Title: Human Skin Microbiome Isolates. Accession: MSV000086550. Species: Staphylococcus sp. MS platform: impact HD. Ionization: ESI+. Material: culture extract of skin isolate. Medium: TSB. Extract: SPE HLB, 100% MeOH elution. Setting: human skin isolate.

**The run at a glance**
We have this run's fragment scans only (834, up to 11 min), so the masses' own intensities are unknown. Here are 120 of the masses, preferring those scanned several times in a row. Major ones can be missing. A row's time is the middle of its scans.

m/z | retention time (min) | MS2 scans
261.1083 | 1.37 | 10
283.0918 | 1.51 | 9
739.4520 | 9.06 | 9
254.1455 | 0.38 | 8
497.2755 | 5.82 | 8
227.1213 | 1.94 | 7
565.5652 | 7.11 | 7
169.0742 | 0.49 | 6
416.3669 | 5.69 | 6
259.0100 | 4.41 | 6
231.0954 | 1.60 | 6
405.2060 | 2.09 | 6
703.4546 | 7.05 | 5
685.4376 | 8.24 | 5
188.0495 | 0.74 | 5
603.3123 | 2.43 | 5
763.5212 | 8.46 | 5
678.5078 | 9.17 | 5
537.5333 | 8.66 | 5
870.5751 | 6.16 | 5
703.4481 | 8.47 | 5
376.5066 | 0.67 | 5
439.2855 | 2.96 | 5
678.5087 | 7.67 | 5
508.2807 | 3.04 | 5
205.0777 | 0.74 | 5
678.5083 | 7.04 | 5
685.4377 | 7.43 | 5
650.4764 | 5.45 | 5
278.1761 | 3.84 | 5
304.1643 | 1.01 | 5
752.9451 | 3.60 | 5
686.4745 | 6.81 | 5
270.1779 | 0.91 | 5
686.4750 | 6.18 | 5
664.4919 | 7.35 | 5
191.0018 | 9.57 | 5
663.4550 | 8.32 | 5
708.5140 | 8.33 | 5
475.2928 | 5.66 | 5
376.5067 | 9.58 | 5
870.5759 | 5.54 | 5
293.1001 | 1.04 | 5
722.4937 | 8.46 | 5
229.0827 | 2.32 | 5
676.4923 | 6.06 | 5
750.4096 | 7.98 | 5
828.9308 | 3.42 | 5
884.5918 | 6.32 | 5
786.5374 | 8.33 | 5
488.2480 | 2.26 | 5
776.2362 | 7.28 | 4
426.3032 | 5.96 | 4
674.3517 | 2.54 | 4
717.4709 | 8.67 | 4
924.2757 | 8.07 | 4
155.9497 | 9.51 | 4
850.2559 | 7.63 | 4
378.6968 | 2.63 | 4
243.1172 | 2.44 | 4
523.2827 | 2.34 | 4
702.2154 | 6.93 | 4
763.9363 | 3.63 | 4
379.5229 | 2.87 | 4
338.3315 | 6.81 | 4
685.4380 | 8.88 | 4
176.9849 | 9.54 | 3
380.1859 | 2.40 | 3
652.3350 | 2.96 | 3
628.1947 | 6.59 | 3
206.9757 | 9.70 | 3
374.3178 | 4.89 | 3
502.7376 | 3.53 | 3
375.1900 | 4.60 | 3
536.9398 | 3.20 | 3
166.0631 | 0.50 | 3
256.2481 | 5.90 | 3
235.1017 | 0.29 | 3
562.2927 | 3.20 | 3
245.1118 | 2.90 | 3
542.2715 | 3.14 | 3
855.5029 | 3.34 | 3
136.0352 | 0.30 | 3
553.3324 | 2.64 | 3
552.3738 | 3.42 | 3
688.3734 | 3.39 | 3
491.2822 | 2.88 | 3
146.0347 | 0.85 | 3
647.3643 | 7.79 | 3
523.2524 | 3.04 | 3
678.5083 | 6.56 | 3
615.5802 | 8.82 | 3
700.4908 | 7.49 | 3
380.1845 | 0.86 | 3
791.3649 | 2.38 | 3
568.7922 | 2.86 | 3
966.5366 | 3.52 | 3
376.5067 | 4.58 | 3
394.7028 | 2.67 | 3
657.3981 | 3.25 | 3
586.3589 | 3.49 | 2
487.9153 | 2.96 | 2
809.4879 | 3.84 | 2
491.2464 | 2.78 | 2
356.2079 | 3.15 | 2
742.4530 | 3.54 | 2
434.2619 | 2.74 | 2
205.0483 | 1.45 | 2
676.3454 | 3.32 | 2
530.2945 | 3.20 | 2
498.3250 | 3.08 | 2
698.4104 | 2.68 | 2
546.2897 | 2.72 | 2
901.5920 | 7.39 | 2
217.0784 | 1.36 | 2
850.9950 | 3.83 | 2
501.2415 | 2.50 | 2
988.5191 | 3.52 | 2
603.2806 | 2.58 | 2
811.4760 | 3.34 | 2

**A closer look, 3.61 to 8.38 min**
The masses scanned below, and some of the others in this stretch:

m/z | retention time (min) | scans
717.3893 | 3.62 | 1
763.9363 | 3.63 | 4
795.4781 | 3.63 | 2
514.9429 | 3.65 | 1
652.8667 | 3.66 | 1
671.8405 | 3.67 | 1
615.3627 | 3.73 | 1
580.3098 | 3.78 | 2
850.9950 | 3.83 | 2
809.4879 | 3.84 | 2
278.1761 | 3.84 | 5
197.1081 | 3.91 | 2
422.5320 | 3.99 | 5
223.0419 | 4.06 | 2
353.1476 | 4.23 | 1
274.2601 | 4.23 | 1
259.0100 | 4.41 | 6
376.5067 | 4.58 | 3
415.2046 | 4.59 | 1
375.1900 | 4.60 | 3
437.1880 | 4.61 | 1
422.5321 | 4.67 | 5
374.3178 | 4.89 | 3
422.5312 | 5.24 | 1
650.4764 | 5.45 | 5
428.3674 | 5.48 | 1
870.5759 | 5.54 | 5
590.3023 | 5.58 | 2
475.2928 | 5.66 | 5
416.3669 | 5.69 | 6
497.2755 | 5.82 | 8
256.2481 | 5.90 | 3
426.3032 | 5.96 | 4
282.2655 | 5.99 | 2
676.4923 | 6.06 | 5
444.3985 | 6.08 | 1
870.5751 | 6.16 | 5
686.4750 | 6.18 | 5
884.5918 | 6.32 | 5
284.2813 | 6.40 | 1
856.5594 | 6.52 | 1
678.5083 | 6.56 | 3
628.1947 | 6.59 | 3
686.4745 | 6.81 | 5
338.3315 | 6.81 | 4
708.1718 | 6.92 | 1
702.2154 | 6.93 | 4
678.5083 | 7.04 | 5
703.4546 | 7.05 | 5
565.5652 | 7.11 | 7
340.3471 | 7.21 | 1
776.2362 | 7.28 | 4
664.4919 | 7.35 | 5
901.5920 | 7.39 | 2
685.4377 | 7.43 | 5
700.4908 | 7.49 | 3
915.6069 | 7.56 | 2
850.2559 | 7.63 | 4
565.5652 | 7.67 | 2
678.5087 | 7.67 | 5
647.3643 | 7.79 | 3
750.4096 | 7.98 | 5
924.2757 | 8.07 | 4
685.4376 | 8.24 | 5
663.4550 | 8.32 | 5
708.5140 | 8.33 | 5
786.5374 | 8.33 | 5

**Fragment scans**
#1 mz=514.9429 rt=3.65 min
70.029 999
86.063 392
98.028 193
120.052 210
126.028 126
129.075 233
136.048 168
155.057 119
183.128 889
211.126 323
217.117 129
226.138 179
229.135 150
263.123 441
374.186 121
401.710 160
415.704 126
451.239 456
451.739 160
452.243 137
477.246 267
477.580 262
Small ions: 70.029 C3H4NO+.

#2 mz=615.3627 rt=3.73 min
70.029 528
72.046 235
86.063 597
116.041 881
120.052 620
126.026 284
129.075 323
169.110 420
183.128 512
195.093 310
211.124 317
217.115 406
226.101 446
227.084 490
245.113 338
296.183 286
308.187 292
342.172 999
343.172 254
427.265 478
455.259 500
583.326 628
Small ions: 70.029 C3H4NO+.

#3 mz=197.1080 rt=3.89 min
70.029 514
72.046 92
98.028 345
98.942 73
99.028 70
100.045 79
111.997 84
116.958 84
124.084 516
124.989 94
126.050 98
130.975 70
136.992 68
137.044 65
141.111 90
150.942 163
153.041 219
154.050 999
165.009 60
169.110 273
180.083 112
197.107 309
Unassigned.

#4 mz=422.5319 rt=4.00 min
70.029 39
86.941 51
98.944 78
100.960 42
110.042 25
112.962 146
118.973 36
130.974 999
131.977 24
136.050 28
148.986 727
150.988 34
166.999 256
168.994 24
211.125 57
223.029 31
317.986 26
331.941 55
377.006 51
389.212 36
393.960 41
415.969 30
Reads as inorganic or metal-containing ion. Confidence 0.80.

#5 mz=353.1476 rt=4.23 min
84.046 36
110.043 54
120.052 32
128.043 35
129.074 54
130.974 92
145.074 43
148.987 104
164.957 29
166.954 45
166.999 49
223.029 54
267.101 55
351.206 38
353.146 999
Ion formula probably C18H22N2NaO4+. A better scan would help confirm this.

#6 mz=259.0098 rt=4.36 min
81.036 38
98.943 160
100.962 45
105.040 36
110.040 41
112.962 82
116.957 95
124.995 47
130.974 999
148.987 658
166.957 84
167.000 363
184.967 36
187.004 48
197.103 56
Reads as inorganic or metal-containing ion. A better scan would help confirm this. Confidence 0.65.

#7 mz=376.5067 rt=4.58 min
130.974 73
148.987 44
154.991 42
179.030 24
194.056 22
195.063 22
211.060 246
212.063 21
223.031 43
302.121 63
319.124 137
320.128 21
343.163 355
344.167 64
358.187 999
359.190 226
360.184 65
Reads as inorganic or metal-containing ion. A better scan would help confirm this. Confidence 0.60.

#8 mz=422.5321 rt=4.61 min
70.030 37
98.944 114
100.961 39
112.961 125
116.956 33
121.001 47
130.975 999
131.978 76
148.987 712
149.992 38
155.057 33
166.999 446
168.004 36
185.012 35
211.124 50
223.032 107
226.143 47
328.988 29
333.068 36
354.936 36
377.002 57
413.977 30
Reads as inorganic or metal-containing ion. Confidence 0.80.

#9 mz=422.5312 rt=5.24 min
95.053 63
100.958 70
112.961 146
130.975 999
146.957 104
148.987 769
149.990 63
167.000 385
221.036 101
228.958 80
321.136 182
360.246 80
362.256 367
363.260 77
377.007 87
Reads as inorganic or metal-containing ion. A better scan would help confirm this. Confidence 0.75.

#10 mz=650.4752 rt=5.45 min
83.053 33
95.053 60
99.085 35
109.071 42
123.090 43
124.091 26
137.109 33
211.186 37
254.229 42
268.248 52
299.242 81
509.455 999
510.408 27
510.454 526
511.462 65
phosphatidylethanolamine; PE 29:0; C34H68NO8P; [M+H]+.
Assigned peaks: 509.455: C32H61O4+

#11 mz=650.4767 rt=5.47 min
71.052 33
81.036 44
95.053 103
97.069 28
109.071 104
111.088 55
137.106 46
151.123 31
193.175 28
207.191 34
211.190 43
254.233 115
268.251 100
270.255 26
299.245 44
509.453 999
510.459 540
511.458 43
The ion is C34H69NO8P+. A better scan would help confirm this.

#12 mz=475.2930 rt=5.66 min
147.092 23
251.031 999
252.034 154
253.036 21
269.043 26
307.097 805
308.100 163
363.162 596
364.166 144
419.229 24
Ion formula probably C26H35N8O+. This ion alone may not settle the call. Much of the strong signal is not assigned to this ion.

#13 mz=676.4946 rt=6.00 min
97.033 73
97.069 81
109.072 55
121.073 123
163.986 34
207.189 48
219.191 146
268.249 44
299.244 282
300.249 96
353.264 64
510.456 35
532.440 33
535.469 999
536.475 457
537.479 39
PE 31:1, C36H70NO8P, [M+H]+; phosphatidylethanolamine by its class-specific fragments.

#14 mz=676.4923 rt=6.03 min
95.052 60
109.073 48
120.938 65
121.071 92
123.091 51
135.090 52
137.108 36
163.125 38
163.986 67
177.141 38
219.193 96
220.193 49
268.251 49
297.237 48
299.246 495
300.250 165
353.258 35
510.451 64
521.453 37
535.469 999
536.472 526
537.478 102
Lipid: PE 31:1 (C36H70NO8P, [M+H]+).
Assigned peaks: 510.451: C31H60NO4+

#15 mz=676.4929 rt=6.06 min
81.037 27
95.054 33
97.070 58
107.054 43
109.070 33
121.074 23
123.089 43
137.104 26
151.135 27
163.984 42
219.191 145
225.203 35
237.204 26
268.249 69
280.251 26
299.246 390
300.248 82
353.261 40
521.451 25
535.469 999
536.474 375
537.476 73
Lipid: PE 31:1 (C36H70NO8P, [M+H]+).

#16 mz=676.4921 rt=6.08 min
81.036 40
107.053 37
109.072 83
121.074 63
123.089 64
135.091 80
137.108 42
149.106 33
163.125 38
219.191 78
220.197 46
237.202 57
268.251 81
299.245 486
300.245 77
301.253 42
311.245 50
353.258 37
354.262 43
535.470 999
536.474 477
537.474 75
Lipid: PE 31:1 (C36H70NO8P, [M+H]+).
Assigned peaks: 535.470: C34H63O4+

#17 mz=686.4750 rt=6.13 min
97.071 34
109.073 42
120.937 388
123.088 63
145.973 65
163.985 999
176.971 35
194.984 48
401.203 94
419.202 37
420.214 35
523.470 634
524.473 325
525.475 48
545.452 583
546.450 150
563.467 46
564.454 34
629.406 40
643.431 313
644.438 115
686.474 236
C35H70NNaO8P+; most likely C35H70NO8P as [M+Na]+. No structure assigned. Confidence 0.94.
Assigned peaks: 523.470: C31H64NaO4+ | 545.452: C33H62NaO4+ | 643.431: C33H65NaO8P+ | 686.474: C35H70NNaO8P+ (precursor)

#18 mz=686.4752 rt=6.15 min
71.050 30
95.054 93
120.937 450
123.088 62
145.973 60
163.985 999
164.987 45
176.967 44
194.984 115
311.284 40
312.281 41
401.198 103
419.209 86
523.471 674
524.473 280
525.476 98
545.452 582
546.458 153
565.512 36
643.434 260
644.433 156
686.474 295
C35H70NNaO8P+; most likely C35H70NO8P as [M+Na]+. No structure assigned. Confidence 0.94.

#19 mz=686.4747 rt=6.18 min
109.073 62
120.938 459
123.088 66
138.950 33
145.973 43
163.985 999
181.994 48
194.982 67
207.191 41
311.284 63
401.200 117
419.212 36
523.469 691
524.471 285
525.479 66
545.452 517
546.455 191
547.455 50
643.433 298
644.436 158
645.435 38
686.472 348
C35H70NNaO8P+; most likely C35H70NO8P as [M+Na]+. No structure assigned. Confidence 0.94. Likely class: Glycerophospholipids.
Assigned peaks: 523.469: C31H64NaO4+ | 545.452: C33H62NaO4+ | 643.433: C33H65NaO8P+ | 686.472: C35H70NNaO8P+ (precursor)

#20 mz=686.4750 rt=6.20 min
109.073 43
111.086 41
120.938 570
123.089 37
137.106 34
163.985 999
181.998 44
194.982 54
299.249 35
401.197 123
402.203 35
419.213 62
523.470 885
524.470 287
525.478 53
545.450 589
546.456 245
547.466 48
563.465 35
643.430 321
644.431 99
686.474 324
C35H70NNaO8P+; most likely C35H70NO8P as [M+Na]+. No structure assigned. Confidence 0.95.
Assigned peaks: 523.470: C31H64NaO4+ | 643.430: C33H65NaO8P+ | 686.474: C35H70NNaO8P+ (precursor)

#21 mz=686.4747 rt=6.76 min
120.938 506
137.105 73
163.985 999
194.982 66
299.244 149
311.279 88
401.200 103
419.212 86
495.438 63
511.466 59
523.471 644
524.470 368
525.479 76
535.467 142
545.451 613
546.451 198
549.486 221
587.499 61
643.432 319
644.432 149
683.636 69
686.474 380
C35H70NNaO8P+; most likely C35H70NO8P as [M+Na]+. No structure assigned. Confidence 0.92.
Assigned peaks: 495.438: C29H60NaO4+ | 549.486: C33H66NaO4+ | 643.432: C33H65NaO8P+ | 686.474: C35H70NNaO8P+ (precursor)

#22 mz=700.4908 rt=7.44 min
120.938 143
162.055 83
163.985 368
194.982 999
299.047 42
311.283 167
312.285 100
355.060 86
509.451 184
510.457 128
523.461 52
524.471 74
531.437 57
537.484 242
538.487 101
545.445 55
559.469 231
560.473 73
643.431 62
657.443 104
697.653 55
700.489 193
Ion formula probably C36H72NNaO8P+. A better scan would help confirm this. Confidence 0.73.
Ranked candidates for C36H72NO8P [M+Na]+: CCCCCCCCCCCCCCC(=O)OCC(COP(=O)(O)OCCNC)OC(=O)CCCCCCCCCCCCCC: 24% | CCCCCCCCCCCCCCCC(=O)OC(COC(=O)CCCCCCCCCCCCC)COP(=O)(O)OCCNC: 8% | CCCCCCCCCCCCCCCC(=O)OCC(COP(=O)(O)OCCNC)OC(=O)CCCCCCCCCCCCC: 6% | not listed: 62%
Assigned peaks: 162.055: C9H8NO2+ | 531.437: C32H60NaO4+ | 537.484: C32H66NaO4+ | 559.469: C34H64NaO4+ | 643.431: C33H65NaO8P+ | 700.489: C36H72NNaO8P+ (precursor)

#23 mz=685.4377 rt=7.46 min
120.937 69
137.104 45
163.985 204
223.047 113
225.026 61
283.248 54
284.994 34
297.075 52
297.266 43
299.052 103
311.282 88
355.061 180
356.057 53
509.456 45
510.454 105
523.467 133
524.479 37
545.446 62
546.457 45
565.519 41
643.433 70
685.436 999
The ion is C42H63NaO4P+. This ion alone may not settle the call.

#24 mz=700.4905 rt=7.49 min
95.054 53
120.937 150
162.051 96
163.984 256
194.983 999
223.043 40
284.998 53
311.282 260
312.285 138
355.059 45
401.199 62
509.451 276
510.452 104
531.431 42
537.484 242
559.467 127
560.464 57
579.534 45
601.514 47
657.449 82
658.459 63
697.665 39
The ion is C36H72NNaO8P+. This ion alone may not settle the call.

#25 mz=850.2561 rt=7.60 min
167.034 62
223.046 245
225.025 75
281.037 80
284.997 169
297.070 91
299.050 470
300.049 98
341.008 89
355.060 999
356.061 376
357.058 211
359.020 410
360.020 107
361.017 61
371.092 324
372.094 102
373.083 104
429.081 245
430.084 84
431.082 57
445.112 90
Ion formula probably C42H44NO18+. This ion alone may not settle the call. Confidence 0.80.
Assigned peaks: 167.034: C8H7O4+ | 225.025: C6H9O9+ | 284.997: C6H7NO12+• | 360.020: C12H10NO12+ | 371.092: C23H15O5+ | 429.081: C21H17O10+ | 431.082: C17H19O13+ | 445.112: C22H21O10+

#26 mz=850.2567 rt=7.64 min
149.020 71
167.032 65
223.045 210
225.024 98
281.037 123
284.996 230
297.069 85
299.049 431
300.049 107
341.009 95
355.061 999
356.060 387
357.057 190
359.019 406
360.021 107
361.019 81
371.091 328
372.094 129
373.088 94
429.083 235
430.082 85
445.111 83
Ion formula probably C42H44NO18+. This ion alone may not settle the call. Confidence 0.78.
Assigned peaks: 223.045: C7H11O8+ | 225.024: C6H9O9+ | 281.037: C8H11NO10+• | 284.996: C6H7NO12+• | 361.019: C16H9O10+ | 371.091: C23H15O5+ | 429.083: C21H17O10+ | 430.082: C13H20NO15+ | 445.111: C22H21O10+

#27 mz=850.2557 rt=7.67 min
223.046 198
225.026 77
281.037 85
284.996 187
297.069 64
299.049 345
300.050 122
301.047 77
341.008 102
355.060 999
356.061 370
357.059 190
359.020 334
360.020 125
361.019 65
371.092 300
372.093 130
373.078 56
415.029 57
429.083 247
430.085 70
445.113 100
Ion formula probably C42H44NO18+. This ion alone may not settle the call. Confidence 0.78.
Assigned peaks: 223.046: C7H11O8+ | 284.996: C6H7NO12+• | 360.020: C12H10NO12+ | 361.019: C16H9O10+ | 371.092: C23H15O5+ | 415.029: C19H11O11+ | 429.083: C21H17O10+ | 445.113: C22H21O10+

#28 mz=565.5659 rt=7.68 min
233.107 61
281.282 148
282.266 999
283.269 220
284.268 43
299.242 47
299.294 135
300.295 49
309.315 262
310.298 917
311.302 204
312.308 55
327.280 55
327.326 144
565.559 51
Ranked ion formulas (unconfirmed): C36H73N2O2+ 0.24.

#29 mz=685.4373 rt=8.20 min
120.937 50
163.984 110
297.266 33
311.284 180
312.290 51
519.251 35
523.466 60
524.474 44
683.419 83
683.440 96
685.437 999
The ion is C42H63NaO4P+. This ion alone may not settle the call.

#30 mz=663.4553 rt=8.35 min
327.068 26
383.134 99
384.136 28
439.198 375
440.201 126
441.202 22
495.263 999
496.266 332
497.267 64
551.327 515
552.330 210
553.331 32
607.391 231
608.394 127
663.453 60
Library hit: Tris(2,4-di-tert-butylphenyl)phosphate; C42H63O4P; [M+H]+; CC(C)(C)c1ccc(OP(=O)(Oc2ccc(C(C)(C)C)cc2C(C)(C)C)Oc2ccc(C(C)(C)C)cc2C(C)(C)C)c(C(C)(C)C)c1.
Assigned peaks: 551.327: C34H48O4P+ | 607.391: C38H56O4P+ | 663.453: C42H64O4P+ (precursor)

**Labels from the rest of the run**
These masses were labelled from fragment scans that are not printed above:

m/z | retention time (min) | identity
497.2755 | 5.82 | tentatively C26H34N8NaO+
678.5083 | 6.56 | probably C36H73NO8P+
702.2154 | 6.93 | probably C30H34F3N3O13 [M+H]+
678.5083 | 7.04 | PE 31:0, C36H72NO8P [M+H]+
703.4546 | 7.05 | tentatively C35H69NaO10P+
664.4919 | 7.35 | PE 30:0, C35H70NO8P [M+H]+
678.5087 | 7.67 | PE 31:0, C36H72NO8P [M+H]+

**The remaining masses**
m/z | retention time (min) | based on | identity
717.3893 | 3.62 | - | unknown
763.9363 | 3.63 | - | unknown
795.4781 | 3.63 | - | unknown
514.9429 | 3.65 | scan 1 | unknown
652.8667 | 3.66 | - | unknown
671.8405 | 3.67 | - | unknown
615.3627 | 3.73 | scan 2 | unknown
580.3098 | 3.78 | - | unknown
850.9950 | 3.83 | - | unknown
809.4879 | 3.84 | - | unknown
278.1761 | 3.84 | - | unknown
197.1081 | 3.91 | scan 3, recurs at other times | unknown (perhaps background, or a peak's tail)
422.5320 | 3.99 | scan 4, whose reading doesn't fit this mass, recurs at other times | unknown (perhaps background, or a peak's tail)
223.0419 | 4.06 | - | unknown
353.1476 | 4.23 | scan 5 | tentatively C18H22N2NaO4+
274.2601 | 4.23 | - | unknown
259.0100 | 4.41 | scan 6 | probably an inorganic or metal-containing ion
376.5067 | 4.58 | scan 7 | probably an inorganic or metal-containing ion
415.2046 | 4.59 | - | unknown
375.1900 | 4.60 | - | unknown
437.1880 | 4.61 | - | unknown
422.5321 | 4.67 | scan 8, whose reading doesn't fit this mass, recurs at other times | unknown (perhaps background, or a peak's tail)
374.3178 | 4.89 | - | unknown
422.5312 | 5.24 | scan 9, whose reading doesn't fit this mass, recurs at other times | unknown (perhaps background, or a peak's tail)
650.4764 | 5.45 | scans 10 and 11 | PE 29:0, C34H68NO8P [M+H]+
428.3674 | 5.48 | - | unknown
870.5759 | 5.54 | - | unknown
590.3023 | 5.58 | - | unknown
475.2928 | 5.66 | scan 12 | tentatively C26H35N8O+ (the spectrum may be mixed)
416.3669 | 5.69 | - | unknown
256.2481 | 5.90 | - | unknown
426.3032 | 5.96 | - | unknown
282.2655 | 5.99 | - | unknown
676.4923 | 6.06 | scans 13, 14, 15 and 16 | PE 31:1, C36H70NO8P [M+H]+
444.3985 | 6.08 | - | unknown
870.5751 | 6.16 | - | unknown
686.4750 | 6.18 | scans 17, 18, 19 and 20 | probably C35H70NO8P [M+Na]+
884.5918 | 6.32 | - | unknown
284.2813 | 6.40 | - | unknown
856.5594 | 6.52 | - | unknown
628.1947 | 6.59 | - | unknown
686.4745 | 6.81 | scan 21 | probably C35H70NO8P [M+Na]+
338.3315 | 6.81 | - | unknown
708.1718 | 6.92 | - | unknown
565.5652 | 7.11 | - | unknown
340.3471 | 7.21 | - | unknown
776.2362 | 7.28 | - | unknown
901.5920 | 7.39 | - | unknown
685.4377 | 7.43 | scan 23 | probably C42H63NaO4P+
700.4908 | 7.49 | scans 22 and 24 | tentatively C36H72NNaO8P+
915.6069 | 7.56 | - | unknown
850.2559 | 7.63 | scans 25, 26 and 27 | tentatively C42H44NO18+
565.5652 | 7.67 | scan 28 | unknown
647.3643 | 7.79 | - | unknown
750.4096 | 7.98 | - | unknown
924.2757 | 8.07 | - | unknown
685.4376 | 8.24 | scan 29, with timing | probably [M+Na]+ of the molecule that gives 663.4550 (putatively Tris(2,4-di-tert-butylphenyl)phosphate), usually a lab contaminant
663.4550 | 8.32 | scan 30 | putatively Tris(2,4-di-tert-butylphenyl)phosphate, C42H63O4P [M+H]+, usually a lab contaminant
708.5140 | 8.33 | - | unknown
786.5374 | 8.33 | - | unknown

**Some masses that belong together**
- At 8.32 min, 2 masses probably come from one molecule, putatively Tris(2,4-di-tert-butylphenyl)phosphate (C42H63O4P), usually a lab contaminant: 663.4550 [M+H]+ and 685.4376 [M+Na]+.